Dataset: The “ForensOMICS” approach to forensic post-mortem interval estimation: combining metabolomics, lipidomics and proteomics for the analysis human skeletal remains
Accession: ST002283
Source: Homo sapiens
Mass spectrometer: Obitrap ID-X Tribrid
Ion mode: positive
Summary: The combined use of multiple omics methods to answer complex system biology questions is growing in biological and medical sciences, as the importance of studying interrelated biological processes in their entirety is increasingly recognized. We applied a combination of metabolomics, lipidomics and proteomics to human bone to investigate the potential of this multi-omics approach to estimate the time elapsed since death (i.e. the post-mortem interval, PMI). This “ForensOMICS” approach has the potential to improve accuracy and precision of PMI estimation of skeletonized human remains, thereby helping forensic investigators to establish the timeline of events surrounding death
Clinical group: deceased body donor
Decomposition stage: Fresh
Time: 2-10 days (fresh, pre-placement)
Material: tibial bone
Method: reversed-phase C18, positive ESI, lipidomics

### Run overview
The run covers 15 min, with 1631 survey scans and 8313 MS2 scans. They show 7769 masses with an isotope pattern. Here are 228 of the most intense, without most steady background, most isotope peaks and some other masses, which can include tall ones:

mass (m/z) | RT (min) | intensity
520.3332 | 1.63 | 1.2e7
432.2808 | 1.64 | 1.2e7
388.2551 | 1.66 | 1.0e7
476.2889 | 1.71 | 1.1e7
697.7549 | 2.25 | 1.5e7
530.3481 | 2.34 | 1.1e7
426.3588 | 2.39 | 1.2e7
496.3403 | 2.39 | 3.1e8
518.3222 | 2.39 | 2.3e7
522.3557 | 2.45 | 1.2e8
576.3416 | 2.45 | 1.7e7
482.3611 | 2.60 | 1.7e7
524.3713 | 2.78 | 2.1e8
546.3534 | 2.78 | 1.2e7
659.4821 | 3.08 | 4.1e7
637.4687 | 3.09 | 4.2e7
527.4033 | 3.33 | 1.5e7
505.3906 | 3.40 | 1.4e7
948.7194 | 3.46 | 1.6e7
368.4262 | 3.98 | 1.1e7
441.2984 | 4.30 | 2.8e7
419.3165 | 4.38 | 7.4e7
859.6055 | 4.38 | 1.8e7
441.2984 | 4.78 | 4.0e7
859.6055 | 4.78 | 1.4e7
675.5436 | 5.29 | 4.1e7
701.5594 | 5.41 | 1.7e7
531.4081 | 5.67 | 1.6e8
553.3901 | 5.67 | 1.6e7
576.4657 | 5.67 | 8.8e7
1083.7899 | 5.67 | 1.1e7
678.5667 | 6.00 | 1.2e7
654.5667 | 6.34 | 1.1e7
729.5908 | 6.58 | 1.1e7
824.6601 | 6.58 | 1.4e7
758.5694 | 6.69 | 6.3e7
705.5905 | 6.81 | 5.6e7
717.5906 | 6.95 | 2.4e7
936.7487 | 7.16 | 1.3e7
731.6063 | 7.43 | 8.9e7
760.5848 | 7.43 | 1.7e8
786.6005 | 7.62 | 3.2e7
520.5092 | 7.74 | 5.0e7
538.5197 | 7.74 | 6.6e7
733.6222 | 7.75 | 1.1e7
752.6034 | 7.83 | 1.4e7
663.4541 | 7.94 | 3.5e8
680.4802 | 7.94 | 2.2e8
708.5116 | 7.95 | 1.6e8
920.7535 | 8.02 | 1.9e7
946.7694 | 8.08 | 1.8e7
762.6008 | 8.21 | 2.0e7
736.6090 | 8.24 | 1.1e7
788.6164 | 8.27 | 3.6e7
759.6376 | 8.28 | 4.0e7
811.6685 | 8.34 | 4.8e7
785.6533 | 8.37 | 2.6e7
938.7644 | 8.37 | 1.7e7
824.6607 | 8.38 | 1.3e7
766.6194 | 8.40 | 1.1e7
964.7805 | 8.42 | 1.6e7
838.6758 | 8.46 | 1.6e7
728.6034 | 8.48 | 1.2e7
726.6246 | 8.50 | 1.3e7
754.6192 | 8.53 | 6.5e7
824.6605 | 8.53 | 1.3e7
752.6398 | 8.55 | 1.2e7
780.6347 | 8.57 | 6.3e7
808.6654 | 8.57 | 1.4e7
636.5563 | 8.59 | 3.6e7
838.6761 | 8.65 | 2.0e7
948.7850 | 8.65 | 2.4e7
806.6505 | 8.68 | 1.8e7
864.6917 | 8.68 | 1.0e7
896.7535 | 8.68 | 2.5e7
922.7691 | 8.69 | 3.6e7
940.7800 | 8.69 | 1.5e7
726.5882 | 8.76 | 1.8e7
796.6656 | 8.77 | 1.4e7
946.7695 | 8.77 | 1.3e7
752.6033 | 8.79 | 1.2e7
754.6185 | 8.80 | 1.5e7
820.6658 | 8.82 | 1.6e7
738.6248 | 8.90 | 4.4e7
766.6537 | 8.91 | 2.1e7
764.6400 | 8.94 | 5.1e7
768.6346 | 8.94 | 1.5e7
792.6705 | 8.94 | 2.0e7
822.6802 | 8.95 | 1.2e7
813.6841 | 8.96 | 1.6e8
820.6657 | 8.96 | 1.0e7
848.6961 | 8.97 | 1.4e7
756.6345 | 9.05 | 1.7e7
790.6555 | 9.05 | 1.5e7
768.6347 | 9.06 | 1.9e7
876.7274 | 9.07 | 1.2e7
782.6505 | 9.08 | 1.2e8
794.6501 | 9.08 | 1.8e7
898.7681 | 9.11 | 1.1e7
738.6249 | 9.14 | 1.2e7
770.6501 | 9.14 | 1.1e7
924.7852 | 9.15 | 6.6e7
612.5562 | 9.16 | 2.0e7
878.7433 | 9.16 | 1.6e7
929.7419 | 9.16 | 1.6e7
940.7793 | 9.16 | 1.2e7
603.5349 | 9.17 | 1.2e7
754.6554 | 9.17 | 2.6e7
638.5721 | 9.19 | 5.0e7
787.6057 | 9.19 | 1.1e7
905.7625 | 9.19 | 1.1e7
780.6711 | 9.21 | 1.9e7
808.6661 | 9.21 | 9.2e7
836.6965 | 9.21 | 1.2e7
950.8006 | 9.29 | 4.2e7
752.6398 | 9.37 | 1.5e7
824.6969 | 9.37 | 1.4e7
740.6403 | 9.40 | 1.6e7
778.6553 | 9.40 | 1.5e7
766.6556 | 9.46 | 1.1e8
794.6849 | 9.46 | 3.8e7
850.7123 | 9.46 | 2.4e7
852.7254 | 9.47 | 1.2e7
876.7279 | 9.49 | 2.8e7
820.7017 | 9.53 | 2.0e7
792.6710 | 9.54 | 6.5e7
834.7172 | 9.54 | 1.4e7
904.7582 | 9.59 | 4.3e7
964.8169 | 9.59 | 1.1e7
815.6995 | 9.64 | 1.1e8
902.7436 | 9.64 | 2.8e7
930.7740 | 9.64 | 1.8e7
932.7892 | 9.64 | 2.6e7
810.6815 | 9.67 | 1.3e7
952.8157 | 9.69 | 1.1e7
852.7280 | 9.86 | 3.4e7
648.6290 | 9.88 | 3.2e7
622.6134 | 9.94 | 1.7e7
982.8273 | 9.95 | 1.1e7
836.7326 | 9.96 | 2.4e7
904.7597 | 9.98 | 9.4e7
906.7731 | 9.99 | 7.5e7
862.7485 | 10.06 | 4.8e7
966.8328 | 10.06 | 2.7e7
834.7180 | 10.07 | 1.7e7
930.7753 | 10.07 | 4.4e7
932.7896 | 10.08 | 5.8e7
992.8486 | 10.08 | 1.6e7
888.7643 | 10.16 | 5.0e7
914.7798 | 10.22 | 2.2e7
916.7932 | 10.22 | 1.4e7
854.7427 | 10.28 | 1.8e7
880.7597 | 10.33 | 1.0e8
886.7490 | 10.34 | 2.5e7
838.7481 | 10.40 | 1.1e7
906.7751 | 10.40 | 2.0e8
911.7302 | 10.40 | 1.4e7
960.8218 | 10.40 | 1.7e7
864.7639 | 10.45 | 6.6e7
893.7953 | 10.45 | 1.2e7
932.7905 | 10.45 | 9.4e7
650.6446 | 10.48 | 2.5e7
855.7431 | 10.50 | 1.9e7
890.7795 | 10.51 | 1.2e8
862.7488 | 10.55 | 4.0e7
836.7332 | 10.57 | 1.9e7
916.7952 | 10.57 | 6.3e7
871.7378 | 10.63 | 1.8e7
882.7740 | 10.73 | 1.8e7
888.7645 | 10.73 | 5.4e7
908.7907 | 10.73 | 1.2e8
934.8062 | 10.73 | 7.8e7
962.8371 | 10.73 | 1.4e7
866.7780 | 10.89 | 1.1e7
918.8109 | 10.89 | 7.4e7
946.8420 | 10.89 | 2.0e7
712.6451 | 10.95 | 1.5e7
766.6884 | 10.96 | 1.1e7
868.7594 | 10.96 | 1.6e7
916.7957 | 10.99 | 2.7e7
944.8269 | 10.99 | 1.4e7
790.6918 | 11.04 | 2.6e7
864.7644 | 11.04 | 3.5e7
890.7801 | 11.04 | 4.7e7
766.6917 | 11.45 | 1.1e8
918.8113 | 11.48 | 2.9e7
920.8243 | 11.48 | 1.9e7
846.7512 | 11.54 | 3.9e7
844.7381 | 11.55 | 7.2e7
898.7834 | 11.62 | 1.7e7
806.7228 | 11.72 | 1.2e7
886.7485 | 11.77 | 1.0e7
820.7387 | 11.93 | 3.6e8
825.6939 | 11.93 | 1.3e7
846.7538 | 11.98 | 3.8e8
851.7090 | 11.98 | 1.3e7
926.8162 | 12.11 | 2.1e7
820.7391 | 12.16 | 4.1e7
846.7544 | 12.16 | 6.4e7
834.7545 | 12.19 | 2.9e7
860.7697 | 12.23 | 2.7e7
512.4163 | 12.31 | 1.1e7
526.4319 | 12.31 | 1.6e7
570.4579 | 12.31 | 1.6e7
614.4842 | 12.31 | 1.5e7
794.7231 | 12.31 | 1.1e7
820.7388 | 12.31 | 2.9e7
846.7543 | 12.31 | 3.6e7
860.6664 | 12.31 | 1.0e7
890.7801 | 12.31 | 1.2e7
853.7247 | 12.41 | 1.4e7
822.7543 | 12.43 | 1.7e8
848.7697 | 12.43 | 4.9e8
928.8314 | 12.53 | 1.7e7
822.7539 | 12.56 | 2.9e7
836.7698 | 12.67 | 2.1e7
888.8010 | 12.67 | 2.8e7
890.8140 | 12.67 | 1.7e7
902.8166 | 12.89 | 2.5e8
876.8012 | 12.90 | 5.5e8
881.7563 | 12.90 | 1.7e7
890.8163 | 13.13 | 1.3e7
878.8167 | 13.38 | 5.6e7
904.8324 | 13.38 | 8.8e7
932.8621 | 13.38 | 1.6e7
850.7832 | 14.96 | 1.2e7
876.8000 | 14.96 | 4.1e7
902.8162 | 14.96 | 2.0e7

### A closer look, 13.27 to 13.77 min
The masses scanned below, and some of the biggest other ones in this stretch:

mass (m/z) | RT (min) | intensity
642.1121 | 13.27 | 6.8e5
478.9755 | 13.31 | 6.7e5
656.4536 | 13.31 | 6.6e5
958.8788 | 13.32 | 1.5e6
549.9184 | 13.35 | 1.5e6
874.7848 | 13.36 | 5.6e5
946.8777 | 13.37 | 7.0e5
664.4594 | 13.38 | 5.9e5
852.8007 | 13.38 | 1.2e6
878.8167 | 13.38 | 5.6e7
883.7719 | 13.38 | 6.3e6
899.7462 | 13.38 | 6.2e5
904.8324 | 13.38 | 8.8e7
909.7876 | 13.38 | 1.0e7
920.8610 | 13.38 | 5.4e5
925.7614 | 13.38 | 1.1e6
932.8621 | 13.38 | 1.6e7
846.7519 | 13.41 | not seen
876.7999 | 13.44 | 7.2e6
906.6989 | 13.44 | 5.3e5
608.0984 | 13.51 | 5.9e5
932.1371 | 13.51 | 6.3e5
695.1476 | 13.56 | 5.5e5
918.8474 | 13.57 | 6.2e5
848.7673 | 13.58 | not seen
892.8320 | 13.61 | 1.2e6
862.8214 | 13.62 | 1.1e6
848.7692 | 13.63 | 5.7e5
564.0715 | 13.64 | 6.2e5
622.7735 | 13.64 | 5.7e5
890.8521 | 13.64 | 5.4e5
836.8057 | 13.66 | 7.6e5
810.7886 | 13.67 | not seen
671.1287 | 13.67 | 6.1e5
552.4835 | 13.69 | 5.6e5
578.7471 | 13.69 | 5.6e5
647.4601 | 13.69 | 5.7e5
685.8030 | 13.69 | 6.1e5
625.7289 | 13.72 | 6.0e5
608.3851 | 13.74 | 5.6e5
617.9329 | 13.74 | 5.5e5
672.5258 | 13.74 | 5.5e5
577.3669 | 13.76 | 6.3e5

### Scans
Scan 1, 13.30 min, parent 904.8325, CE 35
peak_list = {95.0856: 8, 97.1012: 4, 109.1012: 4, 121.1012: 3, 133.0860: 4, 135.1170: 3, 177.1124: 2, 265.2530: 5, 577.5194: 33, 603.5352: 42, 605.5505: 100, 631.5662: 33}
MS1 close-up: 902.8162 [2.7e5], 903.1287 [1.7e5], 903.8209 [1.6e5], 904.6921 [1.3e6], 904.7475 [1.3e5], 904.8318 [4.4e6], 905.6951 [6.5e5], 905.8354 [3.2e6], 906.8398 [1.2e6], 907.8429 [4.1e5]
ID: Level 3: TG 54:2 | C57H106O6 | [M+NH4]+.
Peak formulas, by exact mass:
95.0856 = C7H11+
109.1012 = C8H13+
265.2530 = C18H33O+
577.5194 = C37H69O4+
603.5352 = C39H71O4+
605.5505 = C39H73O4+
631.5662 = C41H75O4+

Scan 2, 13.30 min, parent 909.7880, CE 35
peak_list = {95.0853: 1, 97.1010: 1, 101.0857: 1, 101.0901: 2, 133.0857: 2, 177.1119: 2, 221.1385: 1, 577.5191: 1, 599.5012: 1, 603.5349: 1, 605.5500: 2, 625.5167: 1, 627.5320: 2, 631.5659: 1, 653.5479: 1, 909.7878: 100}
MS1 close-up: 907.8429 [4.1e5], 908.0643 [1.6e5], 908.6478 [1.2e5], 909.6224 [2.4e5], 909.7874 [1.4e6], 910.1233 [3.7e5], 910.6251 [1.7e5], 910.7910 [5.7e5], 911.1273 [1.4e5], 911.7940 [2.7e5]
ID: Appears at about the same time as scan 1, and the two masses fit one molecule, C57H106O6, as [M+NH4]+ there and [M+Na]+ here. The ion is then C57H106NaO6+.
Peak formulas, by exact mass:
95.0853 = C7H11+
97.1010 = C7H13+
577.5191 = C37H69O4+
603.5349 = C39H71O4+
605.5500 = C39H73O4+
625.5167 = C39H70NaO4+
631.5659 = C41H75O4+
653.5479 = C41H74NaO4+
909.7878 = C57H106NaO6+ (precursor)

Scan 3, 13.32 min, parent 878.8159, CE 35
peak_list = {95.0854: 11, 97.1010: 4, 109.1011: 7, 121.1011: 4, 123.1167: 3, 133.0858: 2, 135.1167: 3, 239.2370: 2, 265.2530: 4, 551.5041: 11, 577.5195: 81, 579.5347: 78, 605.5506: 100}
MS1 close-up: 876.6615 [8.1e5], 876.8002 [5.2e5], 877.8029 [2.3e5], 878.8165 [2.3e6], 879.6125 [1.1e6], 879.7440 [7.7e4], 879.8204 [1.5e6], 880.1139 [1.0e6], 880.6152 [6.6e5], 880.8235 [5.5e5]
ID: triacylglycerol; TG 52:1; C55H104O6; [M+NH4]+.
Peak formulas, by exact mass:
95.0854 = C7H11+
97.1010 = C7H13+
109.1011 = C8H13+
551.5041 = C35H67O4+
577.5195 = C37H69O4+
579.5347 = C37H71O4+
605.5506 = C39H73O4+

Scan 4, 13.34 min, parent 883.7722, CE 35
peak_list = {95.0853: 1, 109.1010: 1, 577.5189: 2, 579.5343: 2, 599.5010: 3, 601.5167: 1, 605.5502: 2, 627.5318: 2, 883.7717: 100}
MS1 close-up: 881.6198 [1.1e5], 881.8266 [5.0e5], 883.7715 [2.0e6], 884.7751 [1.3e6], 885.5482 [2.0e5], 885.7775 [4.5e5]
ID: Comes out with scan 3, and the two masses fit one molecule, C55H104O6, as [M+NH4]+ there and [M+Na]+ here. The ion is then C55H104NaO6+.
Peak formulas, by exact mass:
95.0853 = C7H11+
109.1010 = C8H13+
577.5189 = C37H69O4+
579.5343 = C37H71O4+
599.5010 = C37H68NaO4+
605.5502 = C39H73O4+
627.5318 = C39H72NaO4+
883.7717 = C55H104NaO6+ (precursor)

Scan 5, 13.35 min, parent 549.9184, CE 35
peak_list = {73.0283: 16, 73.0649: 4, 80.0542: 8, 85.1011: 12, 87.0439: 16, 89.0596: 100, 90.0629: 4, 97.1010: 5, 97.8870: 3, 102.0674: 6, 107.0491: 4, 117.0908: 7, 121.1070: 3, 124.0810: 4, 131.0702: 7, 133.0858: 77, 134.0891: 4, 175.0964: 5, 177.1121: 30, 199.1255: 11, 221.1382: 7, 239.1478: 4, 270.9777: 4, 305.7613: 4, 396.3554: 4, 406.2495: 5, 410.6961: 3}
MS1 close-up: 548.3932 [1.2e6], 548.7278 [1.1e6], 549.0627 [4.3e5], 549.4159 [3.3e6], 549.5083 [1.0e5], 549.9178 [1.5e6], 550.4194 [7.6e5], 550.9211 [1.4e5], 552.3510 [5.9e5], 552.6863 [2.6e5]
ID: Low-mass fragments fit 131.0702 C6H11O3+, 117.0908 C6H13O2+, 97.1010 C7H13+, 89.0596 C4H9O2+, 87.0439 C4H7O2+, 85.1011 C6H13+, 73.0283 C3H5O2+. Possible markers: 89.0596 (polyethylene glycol unit). No confident formula. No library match. The spectrum may be mixed.

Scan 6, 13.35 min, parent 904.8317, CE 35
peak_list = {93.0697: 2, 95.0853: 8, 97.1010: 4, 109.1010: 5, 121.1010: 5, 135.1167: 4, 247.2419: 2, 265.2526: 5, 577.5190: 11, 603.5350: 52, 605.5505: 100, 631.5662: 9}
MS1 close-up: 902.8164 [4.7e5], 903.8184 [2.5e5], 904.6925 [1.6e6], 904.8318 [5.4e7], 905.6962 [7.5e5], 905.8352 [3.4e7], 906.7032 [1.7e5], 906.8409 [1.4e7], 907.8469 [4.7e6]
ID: Lipid: TG 54:2 (C57H106O6, [M+NH4]+).
Peak formulas, by exact mass:
95.0853 = C7H11+
109.1010 = C8H13+
121.1010 = C9H13+
135.1167 = C10H15+
265.2526 = C18H33O+
577.5190 = C37H69O4+
603.5350 = C39H71O4+
605.5505 = C39H73O4+
631.5662 = C41H75O4+

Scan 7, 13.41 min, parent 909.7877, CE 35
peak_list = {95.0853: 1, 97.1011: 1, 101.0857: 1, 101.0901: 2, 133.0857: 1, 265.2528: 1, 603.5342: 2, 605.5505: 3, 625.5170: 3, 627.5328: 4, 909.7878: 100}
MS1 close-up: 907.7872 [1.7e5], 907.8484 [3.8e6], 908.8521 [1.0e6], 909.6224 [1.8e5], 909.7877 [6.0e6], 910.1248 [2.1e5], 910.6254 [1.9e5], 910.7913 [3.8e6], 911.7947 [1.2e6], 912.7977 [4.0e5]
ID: Elutes with scan 1, and together they fit one molecule, C57H106O6, as [M+NH4]+ there and [M+Na]+ here. So this ion is probably C57H106NaO6+.
Peak formulas, by exact mass:
95.0853 = C7H11+
97.1011 = C7H13+
265.2528 = C18H33O+
605.5505 = C39H73O4+
625.5170 = C39H70NaO4+
909.7878 = C57H106NaO6+ (precursor)

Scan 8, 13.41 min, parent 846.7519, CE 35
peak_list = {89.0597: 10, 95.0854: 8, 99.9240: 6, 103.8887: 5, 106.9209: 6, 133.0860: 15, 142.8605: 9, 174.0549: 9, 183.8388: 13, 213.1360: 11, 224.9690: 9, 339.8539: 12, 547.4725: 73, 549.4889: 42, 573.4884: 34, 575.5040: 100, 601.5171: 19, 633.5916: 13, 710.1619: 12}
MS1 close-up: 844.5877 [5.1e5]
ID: triacylglycerol; TG 50:3; C53H96O6; [M+NH4]+.
Peak formulas, by exact mass:
95.0854 = C7H11+
174.0549 = C10H8NO2+
547.4725 = C35H63O4+
549.4889 = C35H65O4+
573.4884 = C37H65O4+
575.5040 = C37H67O4+
601.5171 = C39H69O4+

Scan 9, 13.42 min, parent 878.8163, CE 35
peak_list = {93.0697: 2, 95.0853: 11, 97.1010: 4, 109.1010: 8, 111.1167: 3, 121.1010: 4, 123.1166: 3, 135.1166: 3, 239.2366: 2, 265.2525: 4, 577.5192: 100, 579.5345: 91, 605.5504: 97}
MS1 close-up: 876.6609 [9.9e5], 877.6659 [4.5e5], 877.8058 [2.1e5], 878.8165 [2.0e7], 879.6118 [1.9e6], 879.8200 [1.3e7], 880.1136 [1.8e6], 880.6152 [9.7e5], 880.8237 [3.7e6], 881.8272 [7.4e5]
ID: Lipid: TG 52:1 (C55H104O6, [M+NH4]+).
Peak formulas, by exact mass:
95.0853 = C7H11+
97.1010 = C7H13+
109.1010 = C8H13+
121.1010 = C9H13+
265.2525 = C18H33O+
577.5192 = C37H69O4+
579.5345 = C37H71O4+
605.5504 = C39H73O4+

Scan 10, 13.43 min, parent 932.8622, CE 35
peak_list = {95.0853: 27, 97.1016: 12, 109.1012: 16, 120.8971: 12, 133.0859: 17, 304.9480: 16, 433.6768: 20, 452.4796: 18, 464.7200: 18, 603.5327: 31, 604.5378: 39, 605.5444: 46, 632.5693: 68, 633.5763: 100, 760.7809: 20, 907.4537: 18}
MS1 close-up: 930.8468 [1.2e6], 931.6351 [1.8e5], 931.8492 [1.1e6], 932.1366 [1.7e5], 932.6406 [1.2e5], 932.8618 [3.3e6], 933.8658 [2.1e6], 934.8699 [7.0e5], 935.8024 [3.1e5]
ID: Lipid: TG 56:2 (C59H110O6, [M+NH4]+). Sum composition; the individual chains are not resolved.
Peak formulas, by exact mass:
95.0853 = C7H11+
97.1016 = C7H13+
109.1012 = C8H13+
603.5327 = C39H71O4+

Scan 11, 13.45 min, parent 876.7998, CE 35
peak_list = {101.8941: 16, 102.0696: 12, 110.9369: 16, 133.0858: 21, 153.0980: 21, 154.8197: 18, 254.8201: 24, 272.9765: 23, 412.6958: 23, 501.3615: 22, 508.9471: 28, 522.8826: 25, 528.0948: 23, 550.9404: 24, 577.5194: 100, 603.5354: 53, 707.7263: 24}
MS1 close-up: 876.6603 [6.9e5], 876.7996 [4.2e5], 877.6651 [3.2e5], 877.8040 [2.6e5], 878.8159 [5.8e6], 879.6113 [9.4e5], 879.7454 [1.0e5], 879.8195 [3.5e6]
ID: Best ion formula, uncertain: C55H106NO6+. The spectrum may be mixed.

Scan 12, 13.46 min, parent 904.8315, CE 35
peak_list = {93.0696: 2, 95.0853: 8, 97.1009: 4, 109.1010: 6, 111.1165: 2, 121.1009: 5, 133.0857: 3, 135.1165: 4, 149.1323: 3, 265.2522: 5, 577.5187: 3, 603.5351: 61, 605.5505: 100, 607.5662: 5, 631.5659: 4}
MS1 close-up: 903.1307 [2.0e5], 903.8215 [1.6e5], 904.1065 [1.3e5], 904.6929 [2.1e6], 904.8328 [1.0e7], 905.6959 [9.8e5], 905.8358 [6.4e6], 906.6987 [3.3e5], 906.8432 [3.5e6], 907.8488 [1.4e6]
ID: Lipid: TG 54:2 (C57H106O6, [M+NH4]+).
Peak formulas, by exact mass:
95.0853 = C7H11+
109.1010 = C8H13+
121.1009 = C9H13+
135.1165 = C10H15+
265.2522 = C18H33O+
603.5351 = C39H71O4+
605.5505 = C39H73O4+
607.5662 = C39H75O4+
631.5659 = C41H75O4+

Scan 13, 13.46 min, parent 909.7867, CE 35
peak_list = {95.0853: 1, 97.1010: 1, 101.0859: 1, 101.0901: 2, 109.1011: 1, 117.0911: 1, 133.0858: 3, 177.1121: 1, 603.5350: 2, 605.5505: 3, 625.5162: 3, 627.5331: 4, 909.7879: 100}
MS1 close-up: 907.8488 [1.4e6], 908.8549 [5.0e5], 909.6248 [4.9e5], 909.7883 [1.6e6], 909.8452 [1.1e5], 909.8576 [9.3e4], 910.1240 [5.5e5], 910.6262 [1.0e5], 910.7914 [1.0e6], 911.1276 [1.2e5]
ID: Appears at about the same time as scan 1, and together they fit one molecule, C57H106O6, as [M+NH4]+ there and [M+Na]+ here. The ion is then C57H106NaO6+.
Peak formulas, by exact mass:
95.0853 = C7H11+
97.1010 = C7H13+
109.1011 = C8H13+
117.0911 = C6H13O2+
603.5350 = C39H71O4+
605.5505 = C39H73O4+
625.5162 = C39H70NaO4+
909.7879 = C57H106NaO6+ (precursor)

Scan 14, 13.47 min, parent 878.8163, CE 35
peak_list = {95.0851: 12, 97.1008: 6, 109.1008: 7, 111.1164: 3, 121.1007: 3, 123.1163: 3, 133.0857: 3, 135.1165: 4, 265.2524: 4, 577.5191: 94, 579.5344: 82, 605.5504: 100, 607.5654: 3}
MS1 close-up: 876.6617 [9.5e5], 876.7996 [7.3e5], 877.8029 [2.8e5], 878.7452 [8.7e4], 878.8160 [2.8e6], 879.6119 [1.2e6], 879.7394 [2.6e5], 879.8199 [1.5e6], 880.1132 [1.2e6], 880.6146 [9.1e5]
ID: Level 3: TG 52:1 | C55H104O6 | [M+NH4]+.
Peak formulas, by exact mass:
95.0851 = C7H11+
97.1008 = C7H13+
109.1008 = C8H13+
265.2524 = C18H33O+
577.5191 = C37H69O4+
579.5344 = C37H71O4+
605.5504 = C39H73O4+

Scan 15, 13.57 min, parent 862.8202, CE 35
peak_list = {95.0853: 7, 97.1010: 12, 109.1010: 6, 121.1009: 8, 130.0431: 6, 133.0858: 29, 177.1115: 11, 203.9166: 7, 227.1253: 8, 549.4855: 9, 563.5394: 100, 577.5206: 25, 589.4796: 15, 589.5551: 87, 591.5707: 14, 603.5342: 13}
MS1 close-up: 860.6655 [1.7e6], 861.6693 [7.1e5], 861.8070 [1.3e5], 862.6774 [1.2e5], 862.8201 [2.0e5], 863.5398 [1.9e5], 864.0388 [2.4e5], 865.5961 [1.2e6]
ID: Best ion formula, uncertain: C55H108NO5+.
Peak formulas, by exact mass:
95.0853 = C7H11+
97.1010 = C7H13+
109.1010 = C8H13+
121.1009 = C9H13+
549.4855 = C35H65O4+
563.5394 = C37H71O3+
577.5206 = C37H69O4+
589.5551 = C39H73O3+
591.5707 = C39H75O3+

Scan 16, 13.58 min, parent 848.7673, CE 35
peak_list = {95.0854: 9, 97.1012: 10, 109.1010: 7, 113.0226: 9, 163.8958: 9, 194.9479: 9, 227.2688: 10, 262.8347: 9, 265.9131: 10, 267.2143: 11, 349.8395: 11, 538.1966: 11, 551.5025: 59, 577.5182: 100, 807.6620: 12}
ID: Best ion formula, uncertain: C53H102NO6+.
Peak formulas, by exact mass:
95.0854 = C7H11+
97.1012 = C7H13+
109.1010 = C8H13+
113.0226 = C5H5O3+
551.5025 = C35H67O4+
577.5182 = C37H69O4+

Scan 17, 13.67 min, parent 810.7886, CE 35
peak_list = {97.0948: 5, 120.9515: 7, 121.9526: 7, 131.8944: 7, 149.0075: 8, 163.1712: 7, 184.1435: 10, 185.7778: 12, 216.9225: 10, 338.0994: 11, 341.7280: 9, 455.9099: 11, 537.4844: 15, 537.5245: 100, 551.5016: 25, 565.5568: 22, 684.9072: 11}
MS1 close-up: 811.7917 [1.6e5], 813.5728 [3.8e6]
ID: Likely formula C51H100O5 ([M+NH4]+, ion C51H104NO5+). (p = 0.80).
Peak formulas, by exact mass:
537.5245 = C35H69O3+
565.5568 = C37H73O3+

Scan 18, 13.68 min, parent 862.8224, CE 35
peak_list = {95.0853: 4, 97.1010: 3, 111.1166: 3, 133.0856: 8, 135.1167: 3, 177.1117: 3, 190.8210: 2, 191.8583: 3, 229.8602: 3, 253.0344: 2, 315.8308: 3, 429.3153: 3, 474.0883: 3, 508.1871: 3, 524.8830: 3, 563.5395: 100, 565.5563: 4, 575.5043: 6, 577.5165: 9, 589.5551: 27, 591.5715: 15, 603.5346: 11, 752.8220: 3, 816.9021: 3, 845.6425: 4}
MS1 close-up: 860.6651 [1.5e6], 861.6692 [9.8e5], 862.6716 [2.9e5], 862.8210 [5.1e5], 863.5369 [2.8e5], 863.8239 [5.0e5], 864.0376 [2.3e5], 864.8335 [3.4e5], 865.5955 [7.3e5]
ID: Best ion formula, uncertain: C55H108NO5+.
Peak formulas, by exact mass:
563.5395 = C37H71O3+
577.5165 = C37H69O4+
589.5551 = C39H73O3+
591.5715 = C39H75O3+

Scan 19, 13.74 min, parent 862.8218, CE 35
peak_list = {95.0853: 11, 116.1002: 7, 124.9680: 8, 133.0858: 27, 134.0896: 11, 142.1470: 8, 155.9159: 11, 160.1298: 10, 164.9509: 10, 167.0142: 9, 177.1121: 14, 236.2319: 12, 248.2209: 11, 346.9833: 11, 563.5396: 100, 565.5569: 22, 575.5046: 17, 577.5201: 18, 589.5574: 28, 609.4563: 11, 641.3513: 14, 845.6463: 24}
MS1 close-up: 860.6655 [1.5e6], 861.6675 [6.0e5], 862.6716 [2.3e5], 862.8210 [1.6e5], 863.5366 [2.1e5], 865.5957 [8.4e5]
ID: Best ion formula, uncertain: C55H108NO5+.
Peak formulas, by exact mass:
95.0853 = C7H11+
248.2209 = C13H30NO3+
563.5396 = C37H71O3+
565.5569 = C37H73O3+
577.5201 = C37H69O4+

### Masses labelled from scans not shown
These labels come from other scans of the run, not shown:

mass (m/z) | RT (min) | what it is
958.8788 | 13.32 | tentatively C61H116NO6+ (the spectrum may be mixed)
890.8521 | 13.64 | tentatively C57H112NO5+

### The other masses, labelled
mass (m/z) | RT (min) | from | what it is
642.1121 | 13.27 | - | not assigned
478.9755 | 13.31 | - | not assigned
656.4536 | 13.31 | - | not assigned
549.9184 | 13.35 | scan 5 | not assigned
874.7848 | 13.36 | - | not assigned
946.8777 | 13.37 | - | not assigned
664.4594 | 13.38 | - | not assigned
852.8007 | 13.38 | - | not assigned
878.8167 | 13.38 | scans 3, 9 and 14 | TG 52:1, C55H104O6 [M+NH4]+
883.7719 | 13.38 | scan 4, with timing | probably [M+Na]+ of the molecule that gives 878.8167 (TG 52:1)
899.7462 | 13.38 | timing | probably [M+K]+ of the molecule that gives 878.8167 (TG 52:1)
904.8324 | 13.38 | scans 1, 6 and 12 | TG 54:2, C57H106O6 [M+NH4]+
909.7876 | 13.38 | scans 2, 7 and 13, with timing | probably [M+Na]+ of the molecule that gives 904.8324 (TG 54:2)
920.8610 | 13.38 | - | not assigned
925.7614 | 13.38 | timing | probably [M+K]+ of the molecule that gives 904.8324 (TG 54:2)
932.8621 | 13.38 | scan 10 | TG 56:2, C59H110O6 [M+NH4]+
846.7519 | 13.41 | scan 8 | TG 50:3, C53H96O6 [M+NH4]+ (not in the survey scan, so doubtful)
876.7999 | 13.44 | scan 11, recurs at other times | tentatively C55H106NO6+ (the spectrum may be mixed) (perhaps background, or a peak's tail)
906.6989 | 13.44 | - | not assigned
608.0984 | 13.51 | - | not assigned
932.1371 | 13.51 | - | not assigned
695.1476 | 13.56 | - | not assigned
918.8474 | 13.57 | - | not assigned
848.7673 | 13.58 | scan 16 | tentatively C53H102NO6+ (not in the survey scan, so doubtful)
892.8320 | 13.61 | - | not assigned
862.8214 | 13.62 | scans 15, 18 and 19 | tentatively C55H108NO5+
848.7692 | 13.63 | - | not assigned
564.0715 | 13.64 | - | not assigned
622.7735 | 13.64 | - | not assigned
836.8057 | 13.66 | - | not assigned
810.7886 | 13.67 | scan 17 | probably C51H100O5 [M+NH4]+ (not in the survey scan, so doubtful)
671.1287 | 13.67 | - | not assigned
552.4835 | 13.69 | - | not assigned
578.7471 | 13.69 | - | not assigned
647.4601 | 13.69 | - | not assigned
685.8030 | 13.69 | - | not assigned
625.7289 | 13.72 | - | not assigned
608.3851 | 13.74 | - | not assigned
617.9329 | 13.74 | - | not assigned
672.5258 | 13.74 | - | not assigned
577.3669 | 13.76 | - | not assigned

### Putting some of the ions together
- At 13.38 min, 3 masses probably come from one molecule, TG 54:2 (C57H106O6): 904.8324 [M+NH4]+, 909.7876 [M+Na]+ and 925.7614 [M+K]+.
- At 13.38 min, 3 masses probably come from one molecule, TG 52:1 (C55H104O6): 878.8167 [M+NH4]+, 883.7719 [M+Na]+ and 899.7462 [M+K]+.